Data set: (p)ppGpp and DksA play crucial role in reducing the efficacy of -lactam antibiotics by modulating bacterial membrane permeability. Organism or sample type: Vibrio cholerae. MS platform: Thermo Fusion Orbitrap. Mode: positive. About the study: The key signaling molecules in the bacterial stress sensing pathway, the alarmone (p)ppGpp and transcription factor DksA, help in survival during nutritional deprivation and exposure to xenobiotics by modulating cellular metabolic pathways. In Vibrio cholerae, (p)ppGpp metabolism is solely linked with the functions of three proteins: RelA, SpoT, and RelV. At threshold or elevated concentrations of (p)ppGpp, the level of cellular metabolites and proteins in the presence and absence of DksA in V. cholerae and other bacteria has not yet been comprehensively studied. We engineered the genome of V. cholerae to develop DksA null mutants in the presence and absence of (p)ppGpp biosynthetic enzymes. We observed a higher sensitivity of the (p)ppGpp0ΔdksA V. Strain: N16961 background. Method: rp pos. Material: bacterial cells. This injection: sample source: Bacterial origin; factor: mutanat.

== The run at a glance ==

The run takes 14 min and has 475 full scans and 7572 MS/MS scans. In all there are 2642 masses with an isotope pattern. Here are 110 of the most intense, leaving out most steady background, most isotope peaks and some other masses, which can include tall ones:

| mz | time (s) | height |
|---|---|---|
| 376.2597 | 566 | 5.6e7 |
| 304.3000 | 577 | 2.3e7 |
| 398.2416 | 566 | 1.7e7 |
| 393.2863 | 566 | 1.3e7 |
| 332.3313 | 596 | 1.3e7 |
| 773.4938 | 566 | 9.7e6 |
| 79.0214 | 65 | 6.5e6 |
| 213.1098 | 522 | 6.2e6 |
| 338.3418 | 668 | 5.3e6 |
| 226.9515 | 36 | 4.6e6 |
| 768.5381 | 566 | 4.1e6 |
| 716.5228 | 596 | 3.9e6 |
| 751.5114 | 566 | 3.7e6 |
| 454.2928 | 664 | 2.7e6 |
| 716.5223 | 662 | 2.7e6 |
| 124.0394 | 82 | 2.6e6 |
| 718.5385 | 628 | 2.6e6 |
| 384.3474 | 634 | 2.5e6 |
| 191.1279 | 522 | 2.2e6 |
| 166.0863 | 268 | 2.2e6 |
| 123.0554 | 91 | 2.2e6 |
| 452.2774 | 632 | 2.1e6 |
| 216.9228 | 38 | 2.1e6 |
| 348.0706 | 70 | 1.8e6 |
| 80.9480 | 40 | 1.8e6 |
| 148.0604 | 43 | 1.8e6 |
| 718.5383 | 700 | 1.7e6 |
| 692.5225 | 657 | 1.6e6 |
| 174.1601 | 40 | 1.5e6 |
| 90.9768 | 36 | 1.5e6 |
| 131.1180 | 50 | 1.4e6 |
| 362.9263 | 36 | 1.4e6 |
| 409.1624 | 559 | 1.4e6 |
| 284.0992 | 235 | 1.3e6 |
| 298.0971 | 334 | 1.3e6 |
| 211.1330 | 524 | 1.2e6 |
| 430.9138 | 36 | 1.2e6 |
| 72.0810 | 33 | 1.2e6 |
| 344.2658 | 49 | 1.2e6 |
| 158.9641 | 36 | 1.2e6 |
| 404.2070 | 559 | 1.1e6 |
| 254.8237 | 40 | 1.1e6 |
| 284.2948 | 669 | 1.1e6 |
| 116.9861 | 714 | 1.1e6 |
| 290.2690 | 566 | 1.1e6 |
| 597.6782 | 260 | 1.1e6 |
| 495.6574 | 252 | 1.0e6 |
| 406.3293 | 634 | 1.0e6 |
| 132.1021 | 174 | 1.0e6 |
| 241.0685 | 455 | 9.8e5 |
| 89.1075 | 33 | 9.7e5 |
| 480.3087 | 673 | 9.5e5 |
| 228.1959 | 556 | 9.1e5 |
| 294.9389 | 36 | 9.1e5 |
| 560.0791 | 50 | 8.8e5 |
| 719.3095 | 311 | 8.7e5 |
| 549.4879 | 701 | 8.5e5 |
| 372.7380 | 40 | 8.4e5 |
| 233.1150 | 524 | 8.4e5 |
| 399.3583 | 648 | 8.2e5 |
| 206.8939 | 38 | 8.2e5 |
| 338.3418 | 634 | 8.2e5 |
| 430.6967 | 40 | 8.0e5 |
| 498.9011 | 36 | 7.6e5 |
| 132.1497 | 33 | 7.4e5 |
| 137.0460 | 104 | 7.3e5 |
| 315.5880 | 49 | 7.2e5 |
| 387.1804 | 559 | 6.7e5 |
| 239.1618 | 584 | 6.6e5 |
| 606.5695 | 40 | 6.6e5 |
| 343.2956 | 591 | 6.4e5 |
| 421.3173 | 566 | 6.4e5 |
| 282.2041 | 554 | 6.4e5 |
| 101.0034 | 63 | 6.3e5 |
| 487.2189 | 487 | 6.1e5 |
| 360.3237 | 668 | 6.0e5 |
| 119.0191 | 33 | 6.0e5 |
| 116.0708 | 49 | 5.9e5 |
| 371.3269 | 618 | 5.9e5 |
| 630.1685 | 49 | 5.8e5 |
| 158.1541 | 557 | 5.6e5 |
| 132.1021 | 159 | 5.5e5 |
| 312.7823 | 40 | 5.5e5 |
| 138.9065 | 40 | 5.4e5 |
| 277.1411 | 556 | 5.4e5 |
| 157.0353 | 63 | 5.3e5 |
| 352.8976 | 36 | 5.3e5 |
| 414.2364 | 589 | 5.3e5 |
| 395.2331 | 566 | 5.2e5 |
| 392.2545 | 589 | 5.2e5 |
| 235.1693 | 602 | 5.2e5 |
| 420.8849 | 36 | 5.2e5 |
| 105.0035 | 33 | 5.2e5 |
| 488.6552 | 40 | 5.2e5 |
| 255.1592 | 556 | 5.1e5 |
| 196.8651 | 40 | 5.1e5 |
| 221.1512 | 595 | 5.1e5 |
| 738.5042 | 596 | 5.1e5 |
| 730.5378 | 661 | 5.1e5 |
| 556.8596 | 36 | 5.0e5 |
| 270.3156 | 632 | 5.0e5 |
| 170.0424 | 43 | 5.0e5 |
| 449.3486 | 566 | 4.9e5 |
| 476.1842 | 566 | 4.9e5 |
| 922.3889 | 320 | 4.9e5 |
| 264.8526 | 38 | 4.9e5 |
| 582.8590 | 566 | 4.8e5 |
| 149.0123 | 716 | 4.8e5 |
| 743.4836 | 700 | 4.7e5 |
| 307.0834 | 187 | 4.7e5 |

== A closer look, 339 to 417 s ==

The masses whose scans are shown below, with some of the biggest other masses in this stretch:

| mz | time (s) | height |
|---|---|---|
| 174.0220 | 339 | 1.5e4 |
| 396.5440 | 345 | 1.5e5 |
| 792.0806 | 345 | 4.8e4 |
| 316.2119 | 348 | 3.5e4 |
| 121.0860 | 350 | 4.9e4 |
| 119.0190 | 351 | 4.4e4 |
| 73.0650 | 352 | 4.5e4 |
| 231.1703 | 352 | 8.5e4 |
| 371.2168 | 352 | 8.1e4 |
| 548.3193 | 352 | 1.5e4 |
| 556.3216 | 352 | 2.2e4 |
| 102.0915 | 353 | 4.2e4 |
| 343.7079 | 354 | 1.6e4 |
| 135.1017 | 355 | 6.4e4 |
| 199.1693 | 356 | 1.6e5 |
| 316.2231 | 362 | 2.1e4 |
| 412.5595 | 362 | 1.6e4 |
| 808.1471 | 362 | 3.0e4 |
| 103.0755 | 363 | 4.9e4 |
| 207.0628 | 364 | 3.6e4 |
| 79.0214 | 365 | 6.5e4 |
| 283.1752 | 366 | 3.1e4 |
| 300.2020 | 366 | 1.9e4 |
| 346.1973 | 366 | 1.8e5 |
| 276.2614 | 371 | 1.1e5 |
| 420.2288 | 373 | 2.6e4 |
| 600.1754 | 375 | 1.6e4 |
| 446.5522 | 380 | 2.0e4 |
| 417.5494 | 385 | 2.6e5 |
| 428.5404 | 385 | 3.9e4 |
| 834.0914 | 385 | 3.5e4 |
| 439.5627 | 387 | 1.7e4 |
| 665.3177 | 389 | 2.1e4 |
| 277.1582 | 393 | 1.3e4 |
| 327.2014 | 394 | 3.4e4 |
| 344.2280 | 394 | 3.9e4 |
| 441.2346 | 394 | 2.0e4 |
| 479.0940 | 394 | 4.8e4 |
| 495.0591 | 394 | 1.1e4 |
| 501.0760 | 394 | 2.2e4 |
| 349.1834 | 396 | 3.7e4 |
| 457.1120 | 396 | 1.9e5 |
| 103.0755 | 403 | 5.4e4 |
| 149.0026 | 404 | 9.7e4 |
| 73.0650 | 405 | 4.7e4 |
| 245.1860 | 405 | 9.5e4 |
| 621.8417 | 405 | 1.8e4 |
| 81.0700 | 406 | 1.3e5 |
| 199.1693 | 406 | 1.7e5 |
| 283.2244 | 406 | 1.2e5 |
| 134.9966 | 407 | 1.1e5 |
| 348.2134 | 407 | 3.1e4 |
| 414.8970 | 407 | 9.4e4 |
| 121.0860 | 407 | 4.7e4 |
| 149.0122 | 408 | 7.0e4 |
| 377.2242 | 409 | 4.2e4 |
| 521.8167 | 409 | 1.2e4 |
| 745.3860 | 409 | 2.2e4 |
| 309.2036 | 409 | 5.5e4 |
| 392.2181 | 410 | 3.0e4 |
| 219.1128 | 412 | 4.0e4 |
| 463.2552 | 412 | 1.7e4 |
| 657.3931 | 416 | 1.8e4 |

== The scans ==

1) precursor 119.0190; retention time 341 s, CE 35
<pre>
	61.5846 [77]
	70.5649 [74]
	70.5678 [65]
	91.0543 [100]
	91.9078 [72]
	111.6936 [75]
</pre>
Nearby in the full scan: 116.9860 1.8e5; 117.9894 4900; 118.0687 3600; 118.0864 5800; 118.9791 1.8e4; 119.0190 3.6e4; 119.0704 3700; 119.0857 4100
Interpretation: Probably not a sample metabolite as such: magnesium adduct ion, MgC2H7O4+. This scan alone may not settle the call.

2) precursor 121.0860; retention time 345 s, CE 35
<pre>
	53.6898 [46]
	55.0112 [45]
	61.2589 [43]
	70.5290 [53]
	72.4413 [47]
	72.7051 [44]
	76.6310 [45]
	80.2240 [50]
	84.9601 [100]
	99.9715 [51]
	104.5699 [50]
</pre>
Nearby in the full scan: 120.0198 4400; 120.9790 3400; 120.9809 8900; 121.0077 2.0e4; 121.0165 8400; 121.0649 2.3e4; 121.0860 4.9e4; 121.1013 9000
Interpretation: Likely formula C5H12O3 ([M+H]+, ion C5H13O3+). Some main peaks are unassigned, so the spectrum may be mixed. The spectrum may be mixed.

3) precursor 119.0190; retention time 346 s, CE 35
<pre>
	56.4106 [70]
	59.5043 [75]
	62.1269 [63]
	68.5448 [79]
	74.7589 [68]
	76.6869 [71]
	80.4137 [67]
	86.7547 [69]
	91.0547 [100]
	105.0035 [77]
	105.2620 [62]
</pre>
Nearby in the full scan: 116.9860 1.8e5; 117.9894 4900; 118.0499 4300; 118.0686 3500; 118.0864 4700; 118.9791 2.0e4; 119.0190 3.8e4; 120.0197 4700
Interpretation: Probably not a sample metabolite as such: magnesium adduct ion, MgC2H7O4+. This scan alone may not settle the call.

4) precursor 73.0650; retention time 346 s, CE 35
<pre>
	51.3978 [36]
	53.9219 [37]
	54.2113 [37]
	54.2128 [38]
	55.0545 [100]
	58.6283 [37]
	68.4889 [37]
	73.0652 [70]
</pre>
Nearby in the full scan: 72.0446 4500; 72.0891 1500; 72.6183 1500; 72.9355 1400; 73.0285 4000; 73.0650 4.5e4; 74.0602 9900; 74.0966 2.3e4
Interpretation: Likely formula C4H8O ([M+H]+, ion C4H9O+). Some main peaks are unassigned, so the spectrum may be mixed.

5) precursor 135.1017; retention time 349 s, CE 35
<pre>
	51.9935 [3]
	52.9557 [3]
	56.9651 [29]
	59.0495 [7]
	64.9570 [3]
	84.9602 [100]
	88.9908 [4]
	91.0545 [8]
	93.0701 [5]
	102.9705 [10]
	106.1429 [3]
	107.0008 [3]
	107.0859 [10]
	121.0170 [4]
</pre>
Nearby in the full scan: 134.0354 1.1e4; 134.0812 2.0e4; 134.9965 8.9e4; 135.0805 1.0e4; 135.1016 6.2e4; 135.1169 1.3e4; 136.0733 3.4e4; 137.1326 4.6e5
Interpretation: Tentative composition C6H15O3+. Some main peaks are unassigned, so the spectrum may be mixed. The spectrum may be mixed.

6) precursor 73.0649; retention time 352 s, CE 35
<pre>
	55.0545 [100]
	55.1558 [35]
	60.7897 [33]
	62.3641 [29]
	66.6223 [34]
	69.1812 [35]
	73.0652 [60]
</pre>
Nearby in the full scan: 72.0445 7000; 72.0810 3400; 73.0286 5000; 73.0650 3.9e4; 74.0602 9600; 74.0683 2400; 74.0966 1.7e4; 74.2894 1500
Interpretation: Composition C4H9O+; not identified further. This scan alone may not settle the call. Some main peaks are unassigned, so the spectrum may be mixed.

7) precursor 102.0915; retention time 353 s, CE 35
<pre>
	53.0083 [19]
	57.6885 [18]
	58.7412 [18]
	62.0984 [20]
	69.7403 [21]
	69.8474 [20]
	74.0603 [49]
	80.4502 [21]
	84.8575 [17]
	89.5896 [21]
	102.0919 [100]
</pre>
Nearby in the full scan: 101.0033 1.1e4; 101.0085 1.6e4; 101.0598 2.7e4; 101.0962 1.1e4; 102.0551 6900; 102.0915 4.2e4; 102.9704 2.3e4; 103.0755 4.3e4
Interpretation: Composition C5H12NO+; not identified further. This scan alone may not settle the call. Some main peaks are unassigned, so the spectrum may be mixed.

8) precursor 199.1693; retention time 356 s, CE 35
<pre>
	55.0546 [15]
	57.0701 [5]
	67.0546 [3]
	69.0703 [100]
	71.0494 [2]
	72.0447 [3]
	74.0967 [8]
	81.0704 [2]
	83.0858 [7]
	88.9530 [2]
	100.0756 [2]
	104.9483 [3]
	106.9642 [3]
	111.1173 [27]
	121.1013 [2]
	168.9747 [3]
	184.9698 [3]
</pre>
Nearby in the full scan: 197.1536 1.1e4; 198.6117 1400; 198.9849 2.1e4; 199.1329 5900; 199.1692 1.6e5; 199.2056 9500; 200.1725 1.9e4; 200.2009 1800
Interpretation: Likely formula C12H22O2 ([M+H]+, ion C12H23O2+).
Assigned peaks: 55.0546 C4H7+; 57.0701 C4H9+; 69.0703 C5H9+; 83.0858 C6H11+; 111.1173 C8H15+ loss of C4H8O2

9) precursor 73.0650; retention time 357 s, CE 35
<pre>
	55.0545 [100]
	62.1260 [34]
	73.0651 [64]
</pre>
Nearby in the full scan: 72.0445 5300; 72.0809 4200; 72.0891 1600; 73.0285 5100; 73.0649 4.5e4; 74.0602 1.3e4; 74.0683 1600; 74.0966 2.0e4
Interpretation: Composition C4H9O+; not identified further. This scan alone may not settle the call.
Assigned peaks: 55.0545 C4H7+ loss of H2O; 73.0651 C4H9O+ (precursor)
Structure candidates for C4H8O [M+H]+, most likely first: 2-methylpropanal, CC(C)C=O: 0.13; Butanone, CCC(C)=O: 0.07; Butanal, CCCC=O: 0.04; none of these: 0.76

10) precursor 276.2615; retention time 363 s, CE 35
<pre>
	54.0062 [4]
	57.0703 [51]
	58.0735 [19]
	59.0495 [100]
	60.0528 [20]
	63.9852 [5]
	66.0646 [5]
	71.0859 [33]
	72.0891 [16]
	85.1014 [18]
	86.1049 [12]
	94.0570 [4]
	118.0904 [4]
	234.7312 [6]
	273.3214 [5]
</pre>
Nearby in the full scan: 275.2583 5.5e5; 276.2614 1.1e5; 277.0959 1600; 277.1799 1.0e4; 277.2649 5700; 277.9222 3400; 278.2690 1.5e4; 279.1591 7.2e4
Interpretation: Likely formula C16H34O3 ([M+H]+, ion C16H35O3+). What was isolated is the M+1 isotope of that ion.

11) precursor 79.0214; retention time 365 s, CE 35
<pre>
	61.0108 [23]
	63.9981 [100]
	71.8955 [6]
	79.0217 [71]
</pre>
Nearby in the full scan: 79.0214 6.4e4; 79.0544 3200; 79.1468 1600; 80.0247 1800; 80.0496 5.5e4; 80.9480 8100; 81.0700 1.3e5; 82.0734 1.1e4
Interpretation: Composition C2H7OS+; not identified further.
Assigned peaks: 61.0108 C2H5S+ loss of H2O; 79.0217 C2H7OS+ (precursor)
Structure candidates for C2H6OS [M+H]+, most likely first: Dimethyl sulfoxide, C[S+](C)[O-]: 0.34; 2-Mercaptoethanol, OCCS: 0.07; 1-sulfanylethanol, CC(O)S: 0.04; none of these: 0.55

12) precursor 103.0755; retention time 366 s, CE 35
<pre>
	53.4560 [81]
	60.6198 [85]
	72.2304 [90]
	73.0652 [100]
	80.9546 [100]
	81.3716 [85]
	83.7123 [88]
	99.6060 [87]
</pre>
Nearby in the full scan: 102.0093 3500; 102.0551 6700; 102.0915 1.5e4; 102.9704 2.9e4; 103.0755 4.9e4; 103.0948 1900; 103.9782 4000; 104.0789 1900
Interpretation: Tentative composition C5H11O2+. This scan alone may not settle the call. Some main peaks are unassigned, so the spectrum may be mixed.

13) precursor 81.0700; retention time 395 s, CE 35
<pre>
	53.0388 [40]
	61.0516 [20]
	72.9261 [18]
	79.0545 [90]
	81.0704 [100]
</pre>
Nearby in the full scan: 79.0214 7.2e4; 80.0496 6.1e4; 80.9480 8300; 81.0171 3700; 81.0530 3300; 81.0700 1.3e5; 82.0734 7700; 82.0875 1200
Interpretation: Composition C6H9+; not identified further. May be an in-source fragment.

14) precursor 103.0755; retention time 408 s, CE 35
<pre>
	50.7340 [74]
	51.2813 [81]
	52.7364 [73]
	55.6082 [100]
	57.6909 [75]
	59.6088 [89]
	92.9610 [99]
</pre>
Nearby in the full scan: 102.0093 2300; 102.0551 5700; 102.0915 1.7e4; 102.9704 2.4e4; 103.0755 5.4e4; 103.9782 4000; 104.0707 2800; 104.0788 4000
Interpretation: Tentative composition C5H11O2+. This scan alone may not settle the call. Some main peaks are unassigned, so the spectrum may be mixed.

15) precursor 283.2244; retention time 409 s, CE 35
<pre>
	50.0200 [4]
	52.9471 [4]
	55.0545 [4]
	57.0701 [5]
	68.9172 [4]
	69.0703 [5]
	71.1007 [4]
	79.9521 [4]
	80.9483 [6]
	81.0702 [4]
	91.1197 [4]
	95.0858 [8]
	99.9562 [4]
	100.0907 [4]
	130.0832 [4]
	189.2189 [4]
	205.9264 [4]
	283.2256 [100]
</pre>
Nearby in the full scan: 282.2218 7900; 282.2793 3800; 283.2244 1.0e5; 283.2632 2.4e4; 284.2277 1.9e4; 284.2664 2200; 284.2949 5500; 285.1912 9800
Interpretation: Composition C15H32NaO3+; not identified further. Another ion of the same compound would help confirm this.

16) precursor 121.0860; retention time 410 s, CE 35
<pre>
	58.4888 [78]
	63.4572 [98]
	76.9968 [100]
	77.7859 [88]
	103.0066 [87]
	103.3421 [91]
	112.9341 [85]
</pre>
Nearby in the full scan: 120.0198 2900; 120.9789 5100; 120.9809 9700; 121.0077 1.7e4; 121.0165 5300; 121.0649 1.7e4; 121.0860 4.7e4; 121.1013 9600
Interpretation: Tentative composition C5H13O3+. Some main peaks are unassigned, so the spectrum may be mixed. The spectrum may be mixed.

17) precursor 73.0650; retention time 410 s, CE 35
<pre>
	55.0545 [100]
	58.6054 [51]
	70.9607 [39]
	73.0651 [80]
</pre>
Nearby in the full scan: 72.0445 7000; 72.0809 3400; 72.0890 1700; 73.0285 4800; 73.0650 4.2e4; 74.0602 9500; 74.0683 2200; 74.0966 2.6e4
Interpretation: Composition C4H9O+; not identified further. This scan alone may not settle the call.
Assigned peaks: 55.0545 C4H7+ loss of H2O; 73.0651 C4H9O+ (precursor)
Structure candidates for C4H8O [M+H]+, most likely first: 2-methylpropanal, CC(C)C=O: 0.13; Butanone, CCC(C)=O: 0.07; Butanal, CCCC=O: 0.04; none of these: 0.76

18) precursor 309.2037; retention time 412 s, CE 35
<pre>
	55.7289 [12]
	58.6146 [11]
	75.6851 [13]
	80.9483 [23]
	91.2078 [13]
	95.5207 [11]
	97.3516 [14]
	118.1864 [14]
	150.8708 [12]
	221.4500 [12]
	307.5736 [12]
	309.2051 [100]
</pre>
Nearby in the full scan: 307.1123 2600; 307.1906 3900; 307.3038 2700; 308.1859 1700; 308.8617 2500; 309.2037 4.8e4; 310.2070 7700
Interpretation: Composition C16H30NaO4+; not identified further. Another ion of the same compound would help confirm this. Some main peaks are unassigned, so the spectrum may be mixed.

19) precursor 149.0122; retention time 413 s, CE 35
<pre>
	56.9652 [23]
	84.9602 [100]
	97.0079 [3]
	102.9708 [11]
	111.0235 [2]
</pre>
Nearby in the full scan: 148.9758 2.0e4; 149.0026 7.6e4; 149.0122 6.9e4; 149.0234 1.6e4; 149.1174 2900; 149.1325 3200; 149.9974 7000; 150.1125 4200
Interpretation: Probably not a sample metabolite as such: calcium adduct ion, CaC3H9O4+. The spectrum may be mixed.

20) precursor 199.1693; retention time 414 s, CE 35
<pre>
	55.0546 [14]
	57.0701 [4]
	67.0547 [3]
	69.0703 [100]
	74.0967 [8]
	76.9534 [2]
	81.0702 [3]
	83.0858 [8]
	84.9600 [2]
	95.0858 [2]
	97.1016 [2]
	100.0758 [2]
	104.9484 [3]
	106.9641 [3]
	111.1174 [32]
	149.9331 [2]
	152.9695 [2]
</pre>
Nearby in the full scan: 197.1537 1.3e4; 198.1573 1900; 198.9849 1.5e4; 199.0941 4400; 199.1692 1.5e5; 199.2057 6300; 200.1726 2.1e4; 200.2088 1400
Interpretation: Likely formula C12H22O2 ([M+H]+, ion C12H23O2+).
Assigned peaks: 55.0546 C4H7+; 57.0701 C4H9+; 69.0703 C5H9+; 83.0858 C6H11+; 111.1174 C8H15+ loss of C4H8O2

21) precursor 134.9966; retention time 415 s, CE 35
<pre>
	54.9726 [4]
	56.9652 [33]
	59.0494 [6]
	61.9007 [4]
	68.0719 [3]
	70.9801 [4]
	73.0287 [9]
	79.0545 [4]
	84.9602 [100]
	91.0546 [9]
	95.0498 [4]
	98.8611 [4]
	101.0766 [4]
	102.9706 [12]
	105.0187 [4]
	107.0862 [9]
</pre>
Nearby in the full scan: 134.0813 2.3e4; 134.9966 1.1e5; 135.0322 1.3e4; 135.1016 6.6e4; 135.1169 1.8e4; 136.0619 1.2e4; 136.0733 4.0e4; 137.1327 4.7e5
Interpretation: Probably not a sample metabolite as such: calcium adduct ion, CaC2H7O4+. The spectrum may be mixed.

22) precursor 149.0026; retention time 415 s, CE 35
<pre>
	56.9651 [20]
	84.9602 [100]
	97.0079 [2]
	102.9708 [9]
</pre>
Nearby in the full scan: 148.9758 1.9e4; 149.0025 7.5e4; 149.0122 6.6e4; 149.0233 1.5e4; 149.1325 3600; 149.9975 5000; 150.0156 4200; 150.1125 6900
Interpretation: Probably not a sample metabolite as such: calcium adduct ion, CaC5H5N2O+. The spectrum may be mixed.

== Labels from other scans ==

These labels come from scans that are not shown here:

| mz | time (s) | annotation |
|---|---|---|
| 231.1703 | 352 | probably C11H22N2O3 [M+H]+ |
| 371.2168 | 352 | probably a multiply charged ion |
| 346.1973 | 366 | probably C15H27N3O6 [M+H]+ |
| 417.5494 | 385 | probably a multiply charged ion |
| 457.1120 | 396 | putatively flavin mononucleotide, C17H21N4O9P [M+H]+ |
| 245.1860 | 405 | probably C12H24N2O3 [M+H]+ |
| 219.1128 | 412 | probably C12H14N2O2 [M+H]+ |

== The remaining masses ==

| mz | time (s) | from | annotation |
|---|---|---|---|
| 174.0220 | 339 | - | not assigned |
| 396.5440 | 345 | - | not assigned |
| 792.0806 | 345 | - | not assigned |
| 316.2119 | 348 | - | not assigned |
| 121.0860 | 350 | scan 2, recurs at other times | probably C5H12O3 [M+H]+ (the spectrum may be mixed) (perhaps background, or a peak's tail) |
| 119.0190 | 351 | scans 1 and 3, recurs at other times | probably a magnesium adduct ion (perhaps background, or a peak's tail) |
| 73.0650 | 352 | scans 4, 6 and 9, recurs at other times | probably C4H8O [M+H]+ (the spectrum may be mixed) (perhaps background, or a peak's tail) |
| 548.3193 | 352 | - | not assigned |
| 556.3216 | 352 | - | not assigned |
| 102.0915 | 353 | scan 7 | probably C5H12NO+ (the spectrum may be mixed) |
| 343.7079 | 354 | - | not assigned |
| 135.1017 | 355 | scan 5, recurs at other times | tentatively C6H15O3+ (the spectrum may be mixed) (perhaps background, or a peak's tail) |
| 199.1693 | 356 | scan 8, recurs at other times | probably C12H22O2 [M+H]+ (perhaps background, or a peak's tail) |
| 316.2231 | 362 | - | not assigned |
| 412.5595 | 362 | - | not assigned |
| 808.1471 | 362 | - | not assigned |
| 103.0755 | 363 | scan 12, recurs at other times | tentatively C5H11O2+ (the spectrum may be mixed) (perhaps background, or a peak's tail) |
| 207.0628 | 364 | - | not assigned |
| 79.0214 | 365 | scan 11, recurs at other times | C2H7OS+ (perhaps background, or a peak's tail) |
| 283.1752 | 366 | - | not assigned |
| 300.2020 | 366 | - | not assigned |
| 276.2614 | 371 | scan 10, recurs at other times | perhaps an isotope peak of C16H35O3+ (perhaps background, or a peak's tail) |
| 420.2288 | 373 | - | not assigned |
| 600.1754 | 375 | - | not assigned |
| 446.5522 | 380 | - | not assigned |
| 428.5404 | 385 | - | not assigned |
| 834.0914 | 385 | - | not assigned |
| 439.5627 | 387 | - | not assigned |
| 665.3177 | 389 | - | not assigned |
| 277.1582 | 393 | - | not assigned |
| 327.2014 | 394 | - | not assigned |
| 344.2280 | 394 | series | probably an ethoxylated polymer, in a series with steps of C2H4O |
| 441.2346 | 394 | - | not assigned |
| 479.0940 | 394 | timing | probably [M+Na]+ of the molecule that gives 457.1120 (putatively flavin mononucleotide) |
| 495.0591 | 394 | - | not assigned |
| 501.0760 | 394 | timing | probably [M+2Na-H]+ of the molecule that gives 457.1120 (putatively flavin mononucleotide) |
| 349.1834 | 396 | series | probably an ethoxylated polymer, in a series with steps of C2H4O |
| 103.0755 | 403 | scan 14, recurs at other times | tentatively C5H11O2+ (the spectrum may be mixed) (perhaps background, or a peak's tail) |
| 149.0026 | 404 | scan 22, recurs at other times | probably a calcium adduct ion (perhaps background, or a peak's tail) |
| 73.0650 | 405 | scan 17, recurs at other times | probably C4H9O+ (perhaps background, or a peak's tail) |
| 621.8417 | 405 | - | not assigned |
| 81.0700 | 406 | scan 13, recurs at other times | probably C6H9+ (perhaps background, or a peak's tail) |
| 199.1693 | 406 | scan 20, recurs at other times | probably C12H22O2 [M+H]+ (perhaps background, or a peak's tail) |
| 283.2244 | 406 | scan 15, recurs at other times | probably C15H32NaO3+ (perhaps background, or a peak's tail) |
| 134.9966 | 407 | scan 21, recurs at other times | probably a calcium adduct ion (perhaps background, or a peak's tail) |
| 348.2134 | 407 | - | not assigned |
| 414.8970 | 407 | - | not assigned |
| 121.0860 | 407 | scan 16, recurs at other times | tentatively C5H13O3+ (the spectrum may be mixed) (perhaps background, or a peak's tail) |
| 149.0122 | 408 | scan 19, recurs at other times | probably a calcium adduct ion (perhaps background, or a peak's tail) |
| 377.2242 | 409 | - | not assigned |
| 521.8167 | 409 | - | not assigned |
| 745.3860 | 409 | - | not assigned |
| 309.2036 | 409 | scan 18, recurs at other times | probably C16H30NaO4+ (the spectrum may be mixed) (perhaps background, or a peak's tail) |
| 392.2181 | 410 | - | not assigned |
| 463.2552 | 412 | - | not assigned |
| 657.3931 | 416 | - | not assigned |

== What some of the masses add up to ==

- At 396 s, 3 masses probably come from one molecule, putatively flavin mononucleotide (C17H21N4O9P): 457.1120 [M+H]+, 479.0940 [M+Na]+ and 501.0760 [M+2Na-H]+.